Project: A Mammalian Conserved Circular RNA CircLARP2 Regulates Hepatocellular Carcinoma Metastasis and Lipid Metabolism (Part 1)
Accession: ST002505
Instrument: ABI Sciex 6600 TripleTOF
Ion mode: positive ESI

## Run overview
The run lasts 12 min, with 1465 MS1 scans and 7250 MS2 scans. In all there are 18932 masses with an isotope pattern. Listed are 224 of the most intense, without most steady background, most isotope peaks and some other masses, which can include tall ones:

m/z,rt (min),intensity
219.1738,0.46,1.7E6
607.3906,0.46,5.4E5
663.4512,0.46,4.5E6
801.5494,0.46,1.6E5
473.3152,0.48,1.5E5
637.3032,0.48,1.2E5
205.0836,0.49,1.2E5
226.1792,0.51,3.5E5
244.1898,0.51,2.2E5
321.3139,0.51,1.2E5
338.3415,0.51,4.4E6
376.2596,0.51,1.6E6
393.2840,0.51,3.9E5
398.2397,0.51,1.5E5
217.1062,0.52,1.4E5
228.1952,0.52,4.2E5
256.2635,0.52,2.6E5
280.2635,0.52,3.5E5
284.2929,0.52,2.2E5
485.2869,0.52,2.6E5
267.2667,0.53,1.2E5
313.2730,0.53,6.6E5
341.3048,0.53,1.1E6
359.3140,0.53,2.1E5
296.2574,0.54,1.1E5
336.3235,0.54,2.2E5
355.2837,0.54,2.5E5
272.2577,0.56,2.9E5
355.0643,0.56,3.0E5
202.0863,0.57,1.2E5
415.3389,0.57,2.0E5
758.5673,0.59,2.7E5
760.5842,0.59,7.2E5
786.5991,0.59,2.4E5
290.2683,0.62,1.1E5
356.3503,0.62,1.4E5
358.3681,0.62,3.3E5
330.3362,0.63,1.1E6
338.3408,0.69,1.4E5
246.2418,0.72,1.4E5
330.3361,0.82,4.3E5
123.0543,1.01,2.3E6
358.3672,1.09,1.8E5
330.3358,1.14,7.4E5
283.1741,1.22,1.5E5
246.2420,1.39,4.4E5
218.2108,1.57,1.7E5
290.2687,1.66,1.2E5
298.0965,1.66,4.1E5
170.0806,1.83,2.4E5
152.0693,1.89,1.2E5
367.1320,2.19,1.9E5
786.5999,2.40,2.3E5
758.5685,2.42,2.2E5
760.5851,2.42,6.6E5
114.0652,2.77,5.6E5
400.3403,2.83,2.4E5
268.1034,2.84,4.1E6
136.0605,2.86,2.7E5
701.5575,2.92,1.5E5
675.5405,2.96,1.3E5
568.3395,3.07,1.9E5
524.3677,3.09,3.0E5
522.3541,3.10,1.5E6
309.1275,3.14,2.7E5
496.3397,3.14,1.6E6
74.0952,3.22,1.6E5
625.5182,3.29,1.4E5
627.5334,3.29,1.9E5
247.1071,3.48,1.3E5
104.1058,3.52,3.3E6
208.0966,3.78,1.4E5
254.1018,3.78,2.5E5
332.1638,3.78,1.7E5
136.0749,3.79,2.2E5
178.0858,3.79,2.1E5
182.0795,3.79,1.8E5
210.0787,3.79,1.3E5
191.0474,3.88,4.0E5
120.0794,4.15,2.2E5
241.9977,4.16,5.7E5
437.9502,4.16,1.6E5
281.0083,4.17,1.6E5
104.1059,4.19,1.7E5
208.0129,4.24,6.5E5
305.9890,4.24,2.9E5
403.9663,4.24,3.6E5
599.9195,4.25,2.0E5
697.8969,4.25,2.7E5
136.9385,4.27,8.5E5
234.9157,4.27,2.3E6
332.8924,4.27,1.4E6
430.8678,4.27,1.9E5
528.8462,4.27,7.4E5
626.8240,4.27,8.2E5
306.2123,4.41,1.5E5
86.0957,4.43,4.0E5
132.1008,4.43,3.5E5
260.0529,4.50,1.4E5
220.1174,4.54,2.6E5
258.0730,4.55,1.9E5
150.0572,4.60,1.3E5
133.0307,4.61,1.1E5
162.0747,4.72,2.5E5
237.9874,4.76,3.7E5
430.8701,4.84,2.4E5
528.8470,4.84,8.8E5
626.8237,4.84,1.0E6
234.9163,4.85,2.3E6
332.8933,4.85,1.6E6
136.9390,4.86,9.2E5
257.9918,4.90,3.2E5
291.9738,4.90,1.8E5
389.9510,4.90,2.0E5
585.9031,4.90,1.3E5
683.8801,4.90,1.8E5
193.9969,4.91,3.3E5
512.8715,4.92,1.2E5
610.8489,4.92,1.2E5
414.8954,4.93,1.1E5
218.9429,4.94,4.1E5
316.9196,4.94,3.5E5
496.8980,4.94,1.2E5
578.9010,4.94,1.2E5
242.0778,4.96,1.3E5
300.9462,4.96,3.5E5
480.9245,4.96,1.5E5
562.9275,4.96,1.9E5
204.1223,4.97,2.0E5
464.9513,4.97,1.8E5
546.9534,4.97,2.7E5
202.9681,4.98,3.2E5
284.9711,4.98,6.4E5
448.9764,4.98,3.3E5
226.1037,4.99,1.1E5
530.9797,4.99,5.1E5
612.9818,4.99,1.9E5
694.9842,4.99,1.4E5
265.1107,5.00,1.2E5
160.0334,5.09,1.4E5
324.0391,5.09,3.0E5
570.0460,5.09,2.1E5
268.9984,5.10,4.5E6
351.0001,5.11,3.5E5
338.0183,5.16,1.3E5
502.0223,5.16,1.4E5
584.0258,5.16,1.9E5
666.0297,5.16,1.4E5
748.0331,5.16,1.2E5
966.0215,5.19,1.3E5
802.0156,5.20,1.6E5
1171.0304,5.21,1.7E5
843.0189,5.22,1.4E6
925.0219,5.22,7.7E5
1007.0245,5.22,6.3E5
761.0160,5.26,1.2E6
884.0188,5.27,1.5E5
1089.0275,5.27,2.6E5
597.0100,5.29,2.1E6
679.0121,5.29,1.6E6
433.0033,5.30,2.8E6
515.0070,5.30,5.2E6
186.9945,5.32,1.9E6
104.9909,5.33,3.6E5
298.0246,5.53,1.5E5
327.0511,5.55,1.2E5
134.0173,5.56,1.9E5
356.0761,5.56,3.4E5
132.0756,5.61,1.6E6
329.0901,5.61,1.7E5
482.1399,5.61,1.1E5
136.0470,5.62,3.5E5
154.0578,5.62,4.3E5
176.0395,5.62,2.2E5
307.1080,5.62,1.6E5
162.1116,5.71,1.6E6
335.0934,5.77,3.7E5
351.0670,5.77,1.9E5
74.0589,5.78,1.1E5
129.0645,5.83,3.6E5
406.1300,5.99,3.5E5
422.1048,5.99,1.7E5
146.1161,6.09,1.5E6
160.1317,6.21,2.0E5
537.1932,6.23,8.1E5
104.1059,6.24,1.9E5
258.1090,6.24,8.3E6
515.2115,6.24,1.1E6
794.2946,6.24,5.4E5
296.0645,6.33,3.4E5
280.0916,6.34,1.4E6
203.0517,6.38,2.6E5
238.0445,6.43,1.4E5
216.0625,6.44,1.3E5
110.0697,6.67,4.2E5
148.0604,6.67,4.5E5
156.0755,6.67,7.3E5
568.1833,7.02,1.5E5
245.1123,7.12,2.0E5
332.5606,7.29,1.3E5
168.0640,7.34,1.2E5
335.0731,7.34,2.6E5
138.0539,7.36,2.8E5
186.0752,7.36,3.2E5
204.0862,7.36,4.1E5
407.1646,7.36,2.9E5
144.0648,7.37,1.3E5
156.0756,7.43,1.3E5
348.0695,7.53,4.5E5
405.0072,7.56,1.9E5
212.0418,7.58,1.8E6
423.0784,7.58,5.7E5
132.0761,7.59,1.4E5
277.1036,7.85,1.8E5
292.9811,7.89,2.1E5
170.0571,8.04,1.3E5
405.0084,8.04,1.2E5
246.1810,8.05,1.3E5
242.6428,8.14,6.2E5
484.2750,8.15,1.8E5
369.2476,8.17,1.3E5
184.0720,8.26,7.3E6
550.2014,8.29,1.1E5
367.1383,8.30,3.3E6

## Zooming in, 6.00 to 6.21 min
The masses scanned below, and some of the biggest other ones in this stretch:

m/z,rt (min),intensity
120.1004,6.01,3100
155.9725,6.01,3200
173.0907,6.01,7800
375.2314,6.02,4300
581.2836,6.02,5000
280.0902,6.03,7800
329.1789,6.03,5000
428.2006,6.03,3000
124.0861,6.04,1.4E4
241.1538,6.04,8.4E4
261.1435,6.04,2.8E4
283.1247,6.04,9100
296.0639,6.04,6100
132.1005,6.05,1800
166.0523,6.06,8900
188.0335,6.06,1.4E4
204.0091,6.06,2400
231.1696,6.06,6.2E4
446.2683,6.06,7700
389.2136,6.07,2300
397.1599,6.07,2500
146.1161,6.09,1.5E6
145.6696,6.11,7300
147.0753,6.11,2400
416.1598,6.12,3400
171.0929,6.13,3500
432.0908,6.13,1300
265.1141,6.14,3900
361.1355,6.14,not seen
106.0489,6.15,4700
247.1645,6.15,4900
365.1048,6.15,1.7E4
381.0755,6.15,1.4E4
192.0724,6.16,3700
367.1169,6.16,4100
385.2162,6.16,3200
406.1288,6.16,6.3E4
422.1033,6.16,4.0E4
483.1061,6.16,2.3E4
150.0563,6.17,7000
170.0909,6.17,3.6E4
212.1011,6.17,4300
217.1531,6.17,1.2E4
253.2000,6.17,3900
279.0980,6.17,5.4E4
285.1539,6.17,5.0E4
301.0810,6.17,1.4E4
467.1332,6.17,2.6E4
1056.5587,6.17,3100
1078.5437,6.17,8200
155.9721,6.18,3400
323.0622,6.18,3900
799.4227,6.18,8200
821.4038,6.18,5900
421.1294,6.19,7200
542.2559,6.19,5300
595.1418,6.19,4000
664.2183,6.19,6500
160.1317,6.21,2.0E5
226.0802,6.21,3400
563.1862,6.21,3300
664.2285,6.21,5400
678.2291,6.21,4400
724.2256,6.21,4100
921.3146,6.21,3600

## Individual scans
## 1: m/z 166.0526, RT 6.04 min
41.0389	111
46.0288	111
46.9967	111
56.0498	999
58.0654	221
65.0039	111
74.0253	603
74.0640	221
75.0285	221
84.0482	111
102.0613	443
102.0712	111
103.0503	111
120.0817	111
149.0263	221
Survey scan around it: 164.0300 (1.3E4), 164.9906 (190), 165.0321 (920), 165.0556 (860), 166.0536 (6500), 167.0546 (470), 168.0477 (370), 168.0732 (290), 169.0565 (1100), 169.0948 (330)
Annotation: Composition C5H12NO3S+; not identified further. This scan alone may not settle the call. Some main peaks are unassigned, so the spectrum may be mixed.

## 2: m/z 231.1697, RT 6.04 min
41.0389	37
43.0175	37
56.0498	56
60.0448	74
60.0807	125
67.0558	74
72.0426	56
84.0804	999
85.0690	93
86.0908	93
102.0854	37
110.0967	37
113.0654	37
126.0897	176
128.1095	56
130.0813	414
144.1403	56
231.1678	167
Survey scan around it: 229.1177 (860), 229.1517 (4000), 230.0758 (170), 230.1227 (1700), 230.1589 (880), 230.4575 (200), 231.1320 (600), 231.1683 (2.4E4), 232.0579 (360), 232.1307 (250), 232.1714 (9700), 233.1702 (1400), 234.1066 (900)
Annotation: By mass alone: 84.0804 C5H10N+, 60.0807 C3H10N+, 60.0448 C2H6NO+, 56.0498 C3H6N+. Often a marker: 84.0804 (lysine or pipecolate immonium); isomers are possible. No formula scored well. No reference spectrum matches.

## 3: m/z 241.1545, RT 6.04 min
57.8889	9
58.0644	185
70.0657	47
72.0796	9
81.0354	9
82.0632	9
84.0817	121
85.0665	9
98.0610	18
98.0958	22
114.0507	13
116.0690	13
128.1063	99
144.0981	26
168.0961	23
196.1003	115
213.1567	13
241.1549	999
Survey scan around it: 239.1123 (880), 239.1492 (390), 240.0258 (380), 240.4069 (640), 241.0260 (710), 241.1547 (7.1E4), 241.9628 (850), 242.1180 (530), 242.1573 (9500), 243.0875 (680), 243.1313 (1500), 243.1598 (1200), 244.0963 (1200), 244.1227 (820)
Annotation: Composition C12H21N2O3+; not identified further.
Annotated peaks: 241.1549 precursor; 128.1063 C7H14NO+ (loss of C5H7NO2); 116.0690 C5H10NO2+ (loss of C7H11NO); 98.0958 C6H12N+ (loss of C6H9NO3); 98.0610 C5H8NO+ (loss of C7H13NO2); 84.0817 C5H10N+ (loss of C7H11NO3); 72.0796 C4H10N+ (loss of C8H11NO3); 70.0657 C4H8N+ (loss of C8H13NO3); 58.0644 C3H8N+ (loss of C9H13NO3)

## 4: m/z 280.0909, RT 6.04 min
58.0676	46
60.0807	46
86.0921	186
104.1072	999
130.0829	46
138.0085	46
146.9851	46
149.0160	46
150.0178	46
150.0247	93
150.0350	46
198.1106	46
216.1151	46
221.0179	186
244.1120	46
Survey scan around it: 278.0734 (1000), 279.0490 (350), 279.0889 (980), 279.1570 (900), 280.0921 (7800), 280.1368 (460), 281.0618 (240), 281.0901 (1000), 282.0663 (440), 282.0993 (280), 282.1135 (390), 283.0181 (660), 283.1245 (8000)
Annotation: [M+Na]+ of C8H20NO6P. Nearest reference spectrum Glycero-3-phosphocholine, C[N+](C)(C)CCOP(=O)([O-])OCC(O)CO; the fit is partial, so an isomer is as likely.
Annotated peaks: 221.0179 C5H11NaO6P+ (loss of C3H9N); 146.9851 C4H4O4P+; 104.1072 C5H14NO+ (loss of C3H6NaO5P); 60.0807 C3H10N+

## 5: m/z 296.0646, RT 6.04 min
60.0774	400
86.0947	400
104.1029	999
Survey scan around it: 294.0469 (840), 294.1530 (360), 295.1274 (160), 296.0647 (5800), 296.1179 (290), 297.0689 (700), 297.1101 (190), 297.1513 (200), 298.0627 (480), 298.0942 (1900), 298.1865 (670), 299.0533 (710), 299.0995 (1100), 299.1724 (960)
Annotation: Appears at about the same time as scan 4, and together they fit one molecule, C8H20NO6P, as [M+Na]+ there and [M+K]+ here. So this ion is probably C8H20KNO6P+.

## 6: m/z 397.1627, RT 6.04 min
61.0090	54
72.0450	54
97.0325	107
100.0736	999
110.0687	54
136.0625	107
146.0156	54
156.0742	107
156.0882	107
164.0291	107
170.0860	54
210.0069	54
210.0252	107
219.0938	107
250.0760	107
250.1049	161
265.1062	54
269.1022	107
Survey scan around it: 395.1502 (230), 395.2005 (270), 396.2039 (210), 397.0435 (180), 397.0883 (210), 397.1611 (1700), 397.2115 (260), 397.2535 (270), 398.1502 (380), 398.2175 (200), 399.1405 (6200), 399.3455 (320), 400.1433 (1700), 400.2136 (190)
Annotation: [M]+ of C16H25N6O4S, probably CC(=O)NCCC[S+](C)CC1OC(n2cnc3c(N)ncnc32)C(O)C1O. This scan alone may not settle the call.
Annotated peaks: 250.0760 C10H12N5OS+ (loss of C6H13NO3); 219.0938 C12H15N2S+ (loss of C4H10N4O4); 210.0252 C6H4N5O4+ (loss of C10H21NS); 210.0069 C6H4N5O2S+ (loss of C10H21NO2); 156.0882 C5H10N5O+; 136.0625 C5H6N5+ protonated adenine; 72.0450 C3H6NO+
Structure candidates for C16H25N6O4S [M]+, most likely first: CC(=O)NCCC[S+](C)CC1OC(n2cnc3c(N)ncnc32)C(O)C1O 0.72; not listed 0.28

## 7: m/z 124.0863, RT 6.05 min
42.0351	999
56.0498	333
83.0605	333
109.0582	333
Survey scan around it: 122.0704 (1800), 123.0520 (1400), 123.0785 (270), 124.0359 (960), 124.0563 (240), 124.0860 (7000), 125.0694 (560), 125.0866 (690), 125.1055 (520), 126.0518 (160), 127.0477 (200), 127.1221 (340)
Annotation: Composition C6H10N3+; not identified further. This scan alone may not settle the call.
Annotated peaks: 83.0605 C4H7N2+ (loss of C2H3N); 56.0498 C3H6N+ (loss of C3H4N2); 42.0351 C2H4N+ (loss of C4H6N2)

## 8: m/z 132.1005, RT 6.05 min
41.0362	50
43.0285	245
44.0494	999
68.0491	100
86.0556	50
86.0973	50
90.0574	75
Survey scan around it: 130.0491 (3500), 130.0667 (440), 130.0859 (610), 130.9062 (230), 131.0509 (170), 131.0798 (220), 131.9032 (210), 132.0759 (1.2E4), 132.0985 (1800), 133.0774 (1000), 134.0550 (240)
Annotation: By mass alone: 44.0494 C2H6N+. Ranked ion formulas (unconfirmed): C6H14NO2+, score 0.44. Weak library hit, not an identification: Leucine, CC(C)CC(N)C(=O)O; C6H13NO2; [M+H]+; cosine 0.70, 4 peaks. The spectrum may be mixed.

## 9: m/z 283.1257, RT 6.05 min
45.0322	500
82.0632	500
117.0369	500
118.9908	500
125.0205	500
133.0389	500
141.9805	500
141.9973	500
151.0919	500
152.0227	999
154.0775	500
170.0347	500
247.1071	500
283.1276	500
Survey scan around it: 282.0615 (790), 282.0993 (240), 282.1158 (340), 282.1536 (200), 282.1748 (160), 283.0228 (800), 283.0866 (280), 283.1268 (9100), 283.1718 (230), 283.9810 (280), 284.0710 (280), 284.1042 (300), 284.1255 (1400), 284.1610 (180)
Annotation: Likely gamma-Glutamylleucine, CC(C)CC(NC(=O)CCC(N)C(=O)O)C(=O)O or a close isomer (C11H20N2O5, [M+Na]+). This ion alone may not settle the call.
Annotated peaks: 283.1276 precursor; 133.0389 C7H5N2O+; 82.0632 C3H9NNa+; 45.0322 C2H5O+

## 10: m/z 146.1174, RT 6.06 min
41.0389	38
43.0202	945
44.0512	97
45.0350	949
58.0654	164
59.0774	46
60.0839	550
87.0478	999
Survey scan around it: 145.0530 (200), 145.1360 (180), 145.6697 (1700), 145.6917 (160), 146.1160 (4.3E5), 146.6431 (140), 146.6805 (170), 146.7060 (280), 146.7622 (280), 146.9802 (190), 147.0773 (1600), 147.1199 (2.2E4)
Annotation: Composition C7H16NO2+; not identified further. This scan alone may not settle the call. Some main peaks are unassigned, so the spectrum may be mixed.

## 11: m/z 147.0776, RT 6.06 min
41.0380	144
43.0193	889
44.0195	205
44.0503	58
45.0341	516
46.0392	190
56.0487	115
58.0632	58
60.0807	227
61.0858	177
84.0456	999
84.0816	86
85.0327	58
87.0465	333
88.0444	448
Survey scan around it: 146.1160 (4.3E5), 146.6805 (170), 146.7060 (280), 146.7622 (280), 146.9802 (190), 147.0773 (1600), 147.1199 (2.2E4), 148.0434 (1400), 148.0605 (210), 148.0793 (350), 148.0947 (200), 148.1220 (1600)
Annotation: By mass alone: 84.0816 C5H10N+, 84.0456 C4H6NO+, 60.0807 C3H10N+, 45.0341 C2H5O+, 44.0503 C2H6N+, 41.0380 C3H5+. Often a marker: 84.0456 (glutamate or glutamine fragment); isomers are possible. No formula scored well. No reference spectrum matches. The spectrum may be mixed.

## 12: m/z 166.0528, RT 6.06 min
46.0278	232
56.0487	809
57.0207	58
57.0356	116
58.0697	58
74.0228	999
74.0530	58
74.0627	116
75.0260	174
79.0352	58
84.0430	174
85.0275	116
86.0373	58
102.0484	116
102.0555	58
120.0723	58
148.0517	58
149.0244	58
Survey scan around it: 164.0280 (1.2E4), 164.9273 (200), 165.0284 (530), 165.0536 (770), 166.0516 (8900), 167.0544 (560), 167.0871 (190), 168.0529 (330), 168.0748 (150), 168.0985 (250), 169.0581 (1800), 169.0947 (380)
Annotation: Composition C5H12NO3S+; not identified further.
Annotated peaks: 102.0555 C4H8NO2+ (loss of CH4OS); 85.0275 C4H5O2+; 84.0430 C4H6NO+; 74.0228 C2H4NO2+ (loss of C3H8OS); 56.0487 C3H6N+ (loss of C2H6O3S); 46.0278 CH4NO+ (loss of C4H8O2S)

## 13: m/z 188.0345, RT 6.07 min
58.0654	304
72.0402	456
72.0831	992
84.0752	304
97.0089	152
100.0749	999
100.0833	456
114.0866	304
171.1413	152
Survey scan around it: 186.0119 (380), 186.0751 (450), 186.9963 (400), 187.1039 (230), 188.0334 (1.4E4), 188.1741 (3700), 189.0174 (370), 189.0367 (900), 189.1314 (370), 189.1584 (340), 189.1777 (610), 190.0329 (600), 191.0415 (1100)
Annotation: Appears at about the same time as scan 1, and the two masses fit one molecule, C5H11NO3S, as [M+H]+ there and [M+Na]+ here. That would make the ion C5H11NNaO3S+.

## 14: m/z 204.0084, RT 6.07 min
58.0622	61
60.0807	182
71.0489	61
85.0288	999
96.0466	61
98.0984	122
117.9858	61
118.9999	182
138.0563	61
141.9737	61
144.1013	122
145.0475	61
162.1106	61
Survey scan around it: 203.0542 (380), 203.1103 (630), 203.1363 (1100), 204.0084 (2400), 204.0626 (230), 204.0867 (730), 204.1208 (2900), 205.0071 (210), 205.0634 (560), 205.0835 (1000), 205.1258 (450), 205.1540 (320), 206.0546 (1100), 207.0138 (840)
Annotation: Elutes with scan 1, and together they fit one molecule, C5H11NO3S, as [M+H]+ there and [M+K]+ here. [M+K]+ of C5H11NO3S; best candidate, uncertain: Methionine sulfoxide, C[S+]([O-])CCC(N)C(=O)O. This ion alone may not settle the call. The spectrum may be mixed.
Annotated peaks: 85.0288 C4H5O2+; 71.0489 C4H7O+ (loss of CH4KNO2S); 60.0807 C3H10N+ (loss of C2HKO3S)

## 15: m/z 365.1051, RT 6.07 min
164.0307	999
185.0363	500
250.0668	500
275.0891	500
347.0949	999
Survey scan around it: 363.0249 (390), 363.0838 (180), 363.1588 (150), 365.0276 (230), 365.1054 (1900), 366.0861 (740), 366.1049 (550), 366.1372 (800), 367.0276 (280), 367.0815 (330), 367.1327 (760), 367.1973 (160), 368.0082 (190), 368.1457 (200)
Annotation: Ion formula probably C12H22NaO11+.
Annotated peaks: 347.0949 C12H20NaO10+ (loss of H2O)

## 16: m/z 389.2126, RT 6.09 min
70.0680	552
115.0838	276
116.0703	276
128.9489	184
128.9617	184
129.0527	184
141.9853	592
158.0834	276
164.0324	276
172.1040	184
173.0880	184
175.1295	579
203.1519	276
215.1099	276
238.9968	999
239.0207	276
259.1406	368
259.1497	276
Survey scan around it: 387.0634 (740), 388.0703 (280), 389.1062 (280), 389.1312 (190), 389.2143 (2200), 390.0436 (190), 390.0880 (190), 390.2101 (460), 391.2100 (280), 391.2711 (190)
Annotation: By mass alone: 116.0703 C5H10NO2+. No formula scored well. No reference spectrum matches.

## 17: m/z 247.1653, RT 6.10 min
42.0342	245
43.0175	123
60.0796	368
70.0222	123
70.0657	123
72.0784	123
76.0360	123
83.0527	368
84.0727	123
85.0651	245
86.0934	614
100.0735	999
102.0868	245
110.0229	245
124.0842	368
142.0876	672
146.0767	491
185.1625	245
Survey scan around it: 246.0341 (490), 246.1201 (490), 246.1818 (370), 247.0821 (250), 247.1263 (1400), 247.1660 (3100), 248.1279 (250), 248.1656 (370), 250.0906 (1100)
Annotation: Ion formula probably C11H23N2O4+. This ion alone may not settle the call.

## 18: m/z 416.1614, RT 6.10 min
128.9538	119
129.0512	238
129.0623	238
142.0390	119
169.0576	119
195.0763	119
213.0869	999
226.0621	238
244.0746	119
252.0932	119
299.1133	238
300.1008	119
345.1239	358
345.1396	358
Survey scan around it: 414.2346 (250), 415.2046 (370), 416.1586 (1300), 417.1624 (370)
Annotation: Ion formula probably C15H27N3NaO9+. This ion alone may not settle the call.
Annotated peaks: 345.1239 C12H22N2NaO8+ (loss of C3H5NO); 300.1008 C8H18N3O9+ (loss of C7H9Na); 299.1133 C14H19O7+; 252.0932 C9H15N3NaO4+ (loss of C6H12O5); 169.0576 C5H10N2NaO3+; 129.0623 C3H10N2NaO2+; 129.0512 C4H10NaO3+

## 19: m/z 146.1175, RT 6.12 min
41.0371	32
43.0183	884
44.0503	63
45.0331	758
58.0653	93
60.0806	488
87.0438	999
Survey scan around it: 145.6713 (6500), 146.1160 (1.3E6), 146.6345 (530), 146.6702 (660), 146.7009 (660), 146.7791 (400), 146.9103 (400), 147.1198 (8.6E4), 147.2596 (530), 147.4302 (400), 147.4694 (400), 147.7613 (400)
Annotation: [M]+ of Deoxycarnitine (C7H16NO2); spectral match. C[N+](C)(C)CCCC(=O)O.
Annotated peaks: 87.0438 C4H7O2+ (piece *CCCC(=O)O); 60.0806 C3H10N+ protonated trimethylamine; 58.0653 C3H8N+ dimethyliminium; 45.0331 C2H5O+ (loss of C5H11NO); 44.0503 C2H6N+ (loss of C5H10O2); 43.0183 C2H3O+ (loss of C5H13NO); 41.0371 C3H5+ (loss of C4H11NO2)

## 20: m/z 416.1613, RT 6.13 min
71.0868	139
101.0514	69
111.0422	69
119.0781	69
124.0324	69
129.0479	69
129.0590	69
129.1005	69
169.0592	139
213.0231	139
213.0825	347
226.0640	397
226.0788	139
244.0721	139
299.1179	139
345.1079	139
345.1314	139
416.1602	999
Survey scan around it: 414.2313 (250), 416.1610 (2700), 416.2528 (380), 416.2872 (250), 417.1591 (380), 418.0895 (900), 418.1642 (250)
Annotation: Ion formula probably C15H27N3NaO9+. This ion alone may not settle the call.
Annotated peaks: 416.1602 precursor; 345.1314 C14H21N2O8+; 244.0721 C12H10N3O3+; 226.0788 C7H13N3NaO4+ (loss of C8H14O5); 213.0825 C7H14N2NaO4+; 213.0231 C5H9O9+; 129.1005 C6H13N2O+; 111.0422 C4H8NaO2+; 71.0868 C5H11+

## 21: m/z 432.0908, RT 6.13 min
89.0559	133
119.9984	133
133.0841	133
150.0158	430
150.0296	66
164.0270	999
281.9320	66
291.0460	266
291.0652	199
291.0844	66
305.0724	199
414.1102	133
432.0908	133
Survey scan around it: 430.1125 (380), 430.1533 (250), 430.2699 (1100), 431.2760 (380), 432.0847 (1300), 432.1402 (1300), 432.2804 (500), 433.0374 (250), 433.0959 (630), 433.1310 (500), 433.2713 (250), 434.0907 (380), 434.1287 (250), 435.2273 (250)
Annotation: No formula scored well. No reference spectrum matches.

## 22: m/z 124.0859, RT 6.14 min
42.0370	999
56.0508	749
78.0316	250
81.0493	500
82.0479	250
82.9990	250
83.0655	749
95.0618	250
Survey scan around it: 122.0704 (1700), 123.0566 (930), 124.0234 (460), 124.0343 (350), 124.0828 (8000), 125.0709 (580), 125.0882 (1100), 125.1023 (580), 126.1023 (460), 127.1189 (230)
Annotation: Composition C6H10N3+; not identified further. This scan alone may not settle the call. Some main peaks are unassigned, so the spectrum may be mixed.

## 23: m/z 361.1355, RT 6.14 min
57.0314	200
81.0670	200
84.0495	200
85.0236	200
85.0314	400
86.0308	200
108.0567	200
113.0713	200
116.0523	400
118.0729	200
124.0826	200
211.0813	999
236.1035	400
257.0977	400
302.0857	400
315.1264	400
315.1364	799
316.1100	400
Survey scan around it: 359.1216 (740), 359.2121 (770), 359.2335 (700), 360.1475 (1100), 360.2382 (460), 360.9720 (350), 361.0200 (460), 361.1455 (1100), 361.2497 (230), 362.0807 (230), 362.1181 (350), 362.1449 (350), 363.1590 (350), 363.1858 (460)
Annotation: By mass alone: 113.0713 C5H9N2O+. No formula scored well. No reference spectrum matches.

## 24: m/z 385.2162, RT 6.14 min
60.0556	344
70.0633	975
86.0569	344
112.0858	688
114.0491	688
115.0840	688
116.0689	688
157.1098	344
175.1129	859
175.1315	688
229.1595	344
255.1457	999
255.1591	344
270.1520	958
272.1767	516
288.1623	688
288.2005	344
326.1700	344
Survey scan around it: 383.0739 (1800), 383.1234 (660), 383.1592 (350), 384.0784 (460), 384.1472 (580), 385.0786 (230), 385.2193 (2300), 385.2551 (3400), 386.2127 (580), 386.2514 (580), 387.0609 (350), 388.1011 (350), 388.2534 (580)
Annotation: By mass alone: 116.0689 C5H10NO2+. No formula scored well. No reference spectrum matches. The spectrum may be mixed.

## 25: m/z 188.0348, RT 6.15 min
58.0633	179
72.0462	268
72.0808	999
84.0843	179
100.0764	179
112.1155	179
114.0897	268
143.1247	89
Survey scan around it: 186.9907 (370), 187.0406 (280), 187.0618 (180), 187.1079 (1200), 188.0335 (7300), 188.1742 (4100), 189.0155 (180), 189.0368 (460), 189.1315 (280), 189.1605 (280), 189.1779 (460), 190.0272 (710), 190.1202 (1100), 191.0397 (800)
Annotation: Appears at about the same time as scan 1, and the two masses fit one molecule, C5H11NO3S, as [M+H]+ there and [M+Na]+ here. [M+Na]+ of C5H11NO3S; best candidate, uncertain: Methionine sulfoxide, C[S+]([O-])CCC(N)C(=O)O. Class: Carboxylic acids and derivatives. This ion alone may not settle the call.
Annotated peaks: 100.0764 C5H10NO+ (loss of HNaO2S); 72.0808 C4H10N+ (loss of CHNaO3S)

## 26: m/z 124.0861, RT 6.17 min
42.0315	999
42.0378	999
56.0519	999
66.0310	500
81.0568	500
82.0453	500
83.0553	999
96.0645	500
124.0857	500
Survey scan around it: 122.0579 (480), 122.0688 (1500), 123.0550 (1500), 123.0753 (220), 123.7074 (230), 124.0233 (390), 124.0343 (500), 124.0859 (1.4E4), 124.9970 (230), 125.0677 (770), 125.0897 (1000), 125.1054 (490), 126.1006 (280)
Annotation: Composition C6H10N3+; not identified further. This scan alone may not settle the call. Some main peaks are unassigned, so the spectrum may be mixed.

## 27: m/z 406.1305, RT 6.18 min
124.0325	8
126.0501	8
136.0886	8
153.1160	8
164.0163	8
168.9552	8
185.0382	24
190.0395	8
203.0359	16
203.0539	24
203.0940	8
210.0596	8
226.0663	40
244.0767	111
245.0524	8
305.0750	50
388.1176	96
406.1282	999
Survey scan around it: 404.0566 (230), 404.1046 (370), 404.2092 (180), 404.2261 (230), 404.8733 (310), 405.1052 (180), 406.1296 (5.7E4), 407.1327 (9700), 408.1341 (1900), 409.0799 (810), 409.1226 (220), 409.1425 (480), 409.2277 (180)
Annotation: [M+Na]+ of C14H25NO11; a weak lead is Gal.beta.1-4GlcNAc, CC(=O)NC1C(O)OC(CO)C(OC2OC(CO)C(O)C(O)C2O)C1O or something close to it.
Annotated peaks: 406.1282 precursor; 388.1176 C14H23NNaO10+ (loss of H2O); 244.0767 C8H15NNaO6+ (loss of C6H10O5); 226.0663 C8H13NNaO5+ (loss of C6H12O6); 210.0596 C6H12NO7+ (loss of C8H13NaO4); 164.0163 C2H7NNaO6+
Structure candidates for C14H25NO11 [M+Na]+, most likely first: Gal.beta.1-4GlcNAc, CC(=O)NC1C(O)OC(CO)C(OC2OC(CO)C(O)C(O)C2O)C1O 0.23; CC(=O)NC1C(CO)OC(O)C(O)C1OC1OC(CO)C(O)C(O)C1O 0.14; Glycan Lacto-N-biose, CC(=O)NC1C(O)OC(CO)C(O)C1OC1OC(CO)C(O)C(O)C1O 0.12; beta-Galp-(1->6)-GlcNAcp, CC(=O)NC1C(O)OC(COC2OC(CO)C(O)C(O)C2O)C(O)C1O 0.06; CC(=O)NCC1OC(O)C(O)C(O)C1OC1OC(CO)C(O)C(O)C1O 0.05; not listed 0.40

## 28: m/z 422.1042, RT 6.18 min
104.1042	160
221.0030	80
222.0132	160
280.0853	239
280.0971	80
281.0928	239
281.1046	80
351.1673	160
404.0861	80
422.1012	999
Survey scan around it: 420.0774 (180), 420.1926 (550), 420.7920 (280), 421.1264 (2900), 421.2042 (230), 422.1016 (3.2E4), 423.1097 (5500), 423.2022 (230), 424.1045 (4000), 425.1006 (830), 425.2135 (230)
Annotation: Comes out with scan 27, and the two masses fit one molecule, C14H25NO11, as [M+Na]+ there and [M+K]+ here. The ion is then C14H25KNO11+.

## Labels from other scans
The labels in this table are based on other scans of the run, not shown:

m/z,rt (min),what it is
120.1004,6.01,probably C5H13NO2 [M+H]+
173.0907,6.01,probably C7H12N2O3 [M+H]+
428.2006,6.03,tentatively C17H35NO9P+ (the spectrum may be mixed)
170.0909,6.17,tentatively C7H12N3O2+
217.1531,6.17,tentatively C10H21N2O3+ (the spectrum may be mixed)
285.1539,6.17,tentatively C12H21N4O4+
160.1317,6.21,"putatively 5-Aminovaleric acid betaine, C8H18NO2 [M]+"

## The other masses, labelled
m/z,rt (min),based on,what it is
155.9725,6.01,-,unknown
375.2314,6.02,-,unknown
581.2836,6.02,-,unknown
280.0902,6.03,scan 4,"tentatively Glycero-3-phosphocholine or an isomer, C8H20NO6P [M+Na]+"
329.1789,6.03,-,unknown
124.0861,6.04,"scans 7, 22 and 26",probably C6H10N3+
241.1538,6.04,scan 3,C12H21N2O3+
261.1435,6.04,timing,probably [M+H]+ of the molecule that gives 283.1247 (likely gamma-Glutamylleucine or an isomer)
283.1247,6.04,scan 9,"likely gamma-Glutamylleucine or an isomer, C11H20N2O5 [M+Na]+"
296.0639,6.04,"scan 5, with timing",probably [M+K]+ of the molecule that gives 280.0902 (tentatively Glycero-3-phosphocholine or an isomer)
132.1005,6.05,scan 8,unknown
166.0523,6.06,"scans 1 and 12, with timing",probably [M+H]+ of the molecule that gives 188.0335 (tentatively Methionine sulfoxide)
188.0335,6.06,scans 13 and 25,"tentatively Methionine sulfoxide, C5H11NO3S [M+Na]+"
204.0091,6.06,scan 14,"tentatively Methionine sulfoxide, C5H11NO3S [M+K]+ (the spectrum may be mixed)"
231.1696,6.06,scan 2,unknown
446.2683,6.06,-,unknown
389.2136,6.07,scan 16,unknown
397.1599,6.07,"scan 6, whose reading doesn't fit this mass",unknown
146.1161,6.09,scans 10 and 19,"putatively Deoxycarnitine, C7H16NO2 [M]+"
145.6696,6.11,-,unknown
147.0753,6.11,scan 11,unknown
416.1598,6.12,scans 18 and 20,tentatively C15H27N3NaO9+
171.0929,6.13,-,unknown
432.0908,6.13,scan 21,unknown
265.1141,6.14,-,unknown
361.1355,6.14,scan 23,unknown
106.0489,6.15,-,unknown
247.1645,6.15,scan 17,tentatively C11H23N2O4+
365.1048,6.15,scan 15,tentatively C12H22NaO11+
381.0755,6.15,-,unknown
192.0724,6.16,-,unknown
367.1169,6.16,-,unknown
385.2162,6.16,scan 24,unknown
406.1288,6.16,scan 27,"tentatively Gal.beta.1-4GlcNAc or an isomer, C14H25NO11 [M+Na]+"
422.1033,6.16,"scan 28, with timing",probably [M+K]+ of the molecule that gives 406.1288 (tentatively Gal.beta.1-4GlcNAc or an isomer)
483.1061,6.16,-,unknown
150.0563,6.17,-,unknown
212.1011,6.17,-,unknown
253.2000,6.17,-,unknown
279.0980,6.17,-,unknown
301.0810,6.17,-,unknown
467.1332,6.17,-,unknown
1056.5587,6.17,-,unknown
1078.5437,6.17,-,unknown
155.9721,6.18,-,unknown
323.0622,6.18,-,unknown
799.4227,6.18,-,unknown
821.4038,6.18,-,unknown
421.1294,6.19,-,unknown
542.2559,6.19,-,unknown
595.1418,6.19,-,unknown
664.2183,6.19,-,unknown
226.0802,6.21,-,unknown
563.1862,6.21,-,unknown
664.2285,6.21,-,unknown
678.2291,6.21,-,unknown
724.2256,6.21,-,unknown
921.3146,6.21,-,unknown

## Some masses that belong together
- At 6.03 min, 2 masses probably come from one molecule, tentatively Glycero-3-phosphocholine or an isomer (C8H20NO6P): 280.0902 [M+Na]+ and 296.0639 [M+K]+.
- At 6.04 min, 2 masses probably come from one molecule, likely gamma-Glutamylleucine or an isomer (C11H20N2O5): 283.1247 [M+Na]+ and 261.1435 [M+H]+.
- At 6.06 min, 2 masses probably come from one molecule, tentatively Methionine sulfoxide (C5H11NO3S): 188.0335 [M+Na]+ and 166.0523 [M+H]+.
- At 6.16 min, 2 masses probably come from one molecule, tentatively Gal.beta.1-4GlcNAc or an isomer (C14H25NO11): 406.1288 [M+Na]+ and 422.1033 [M+K]+.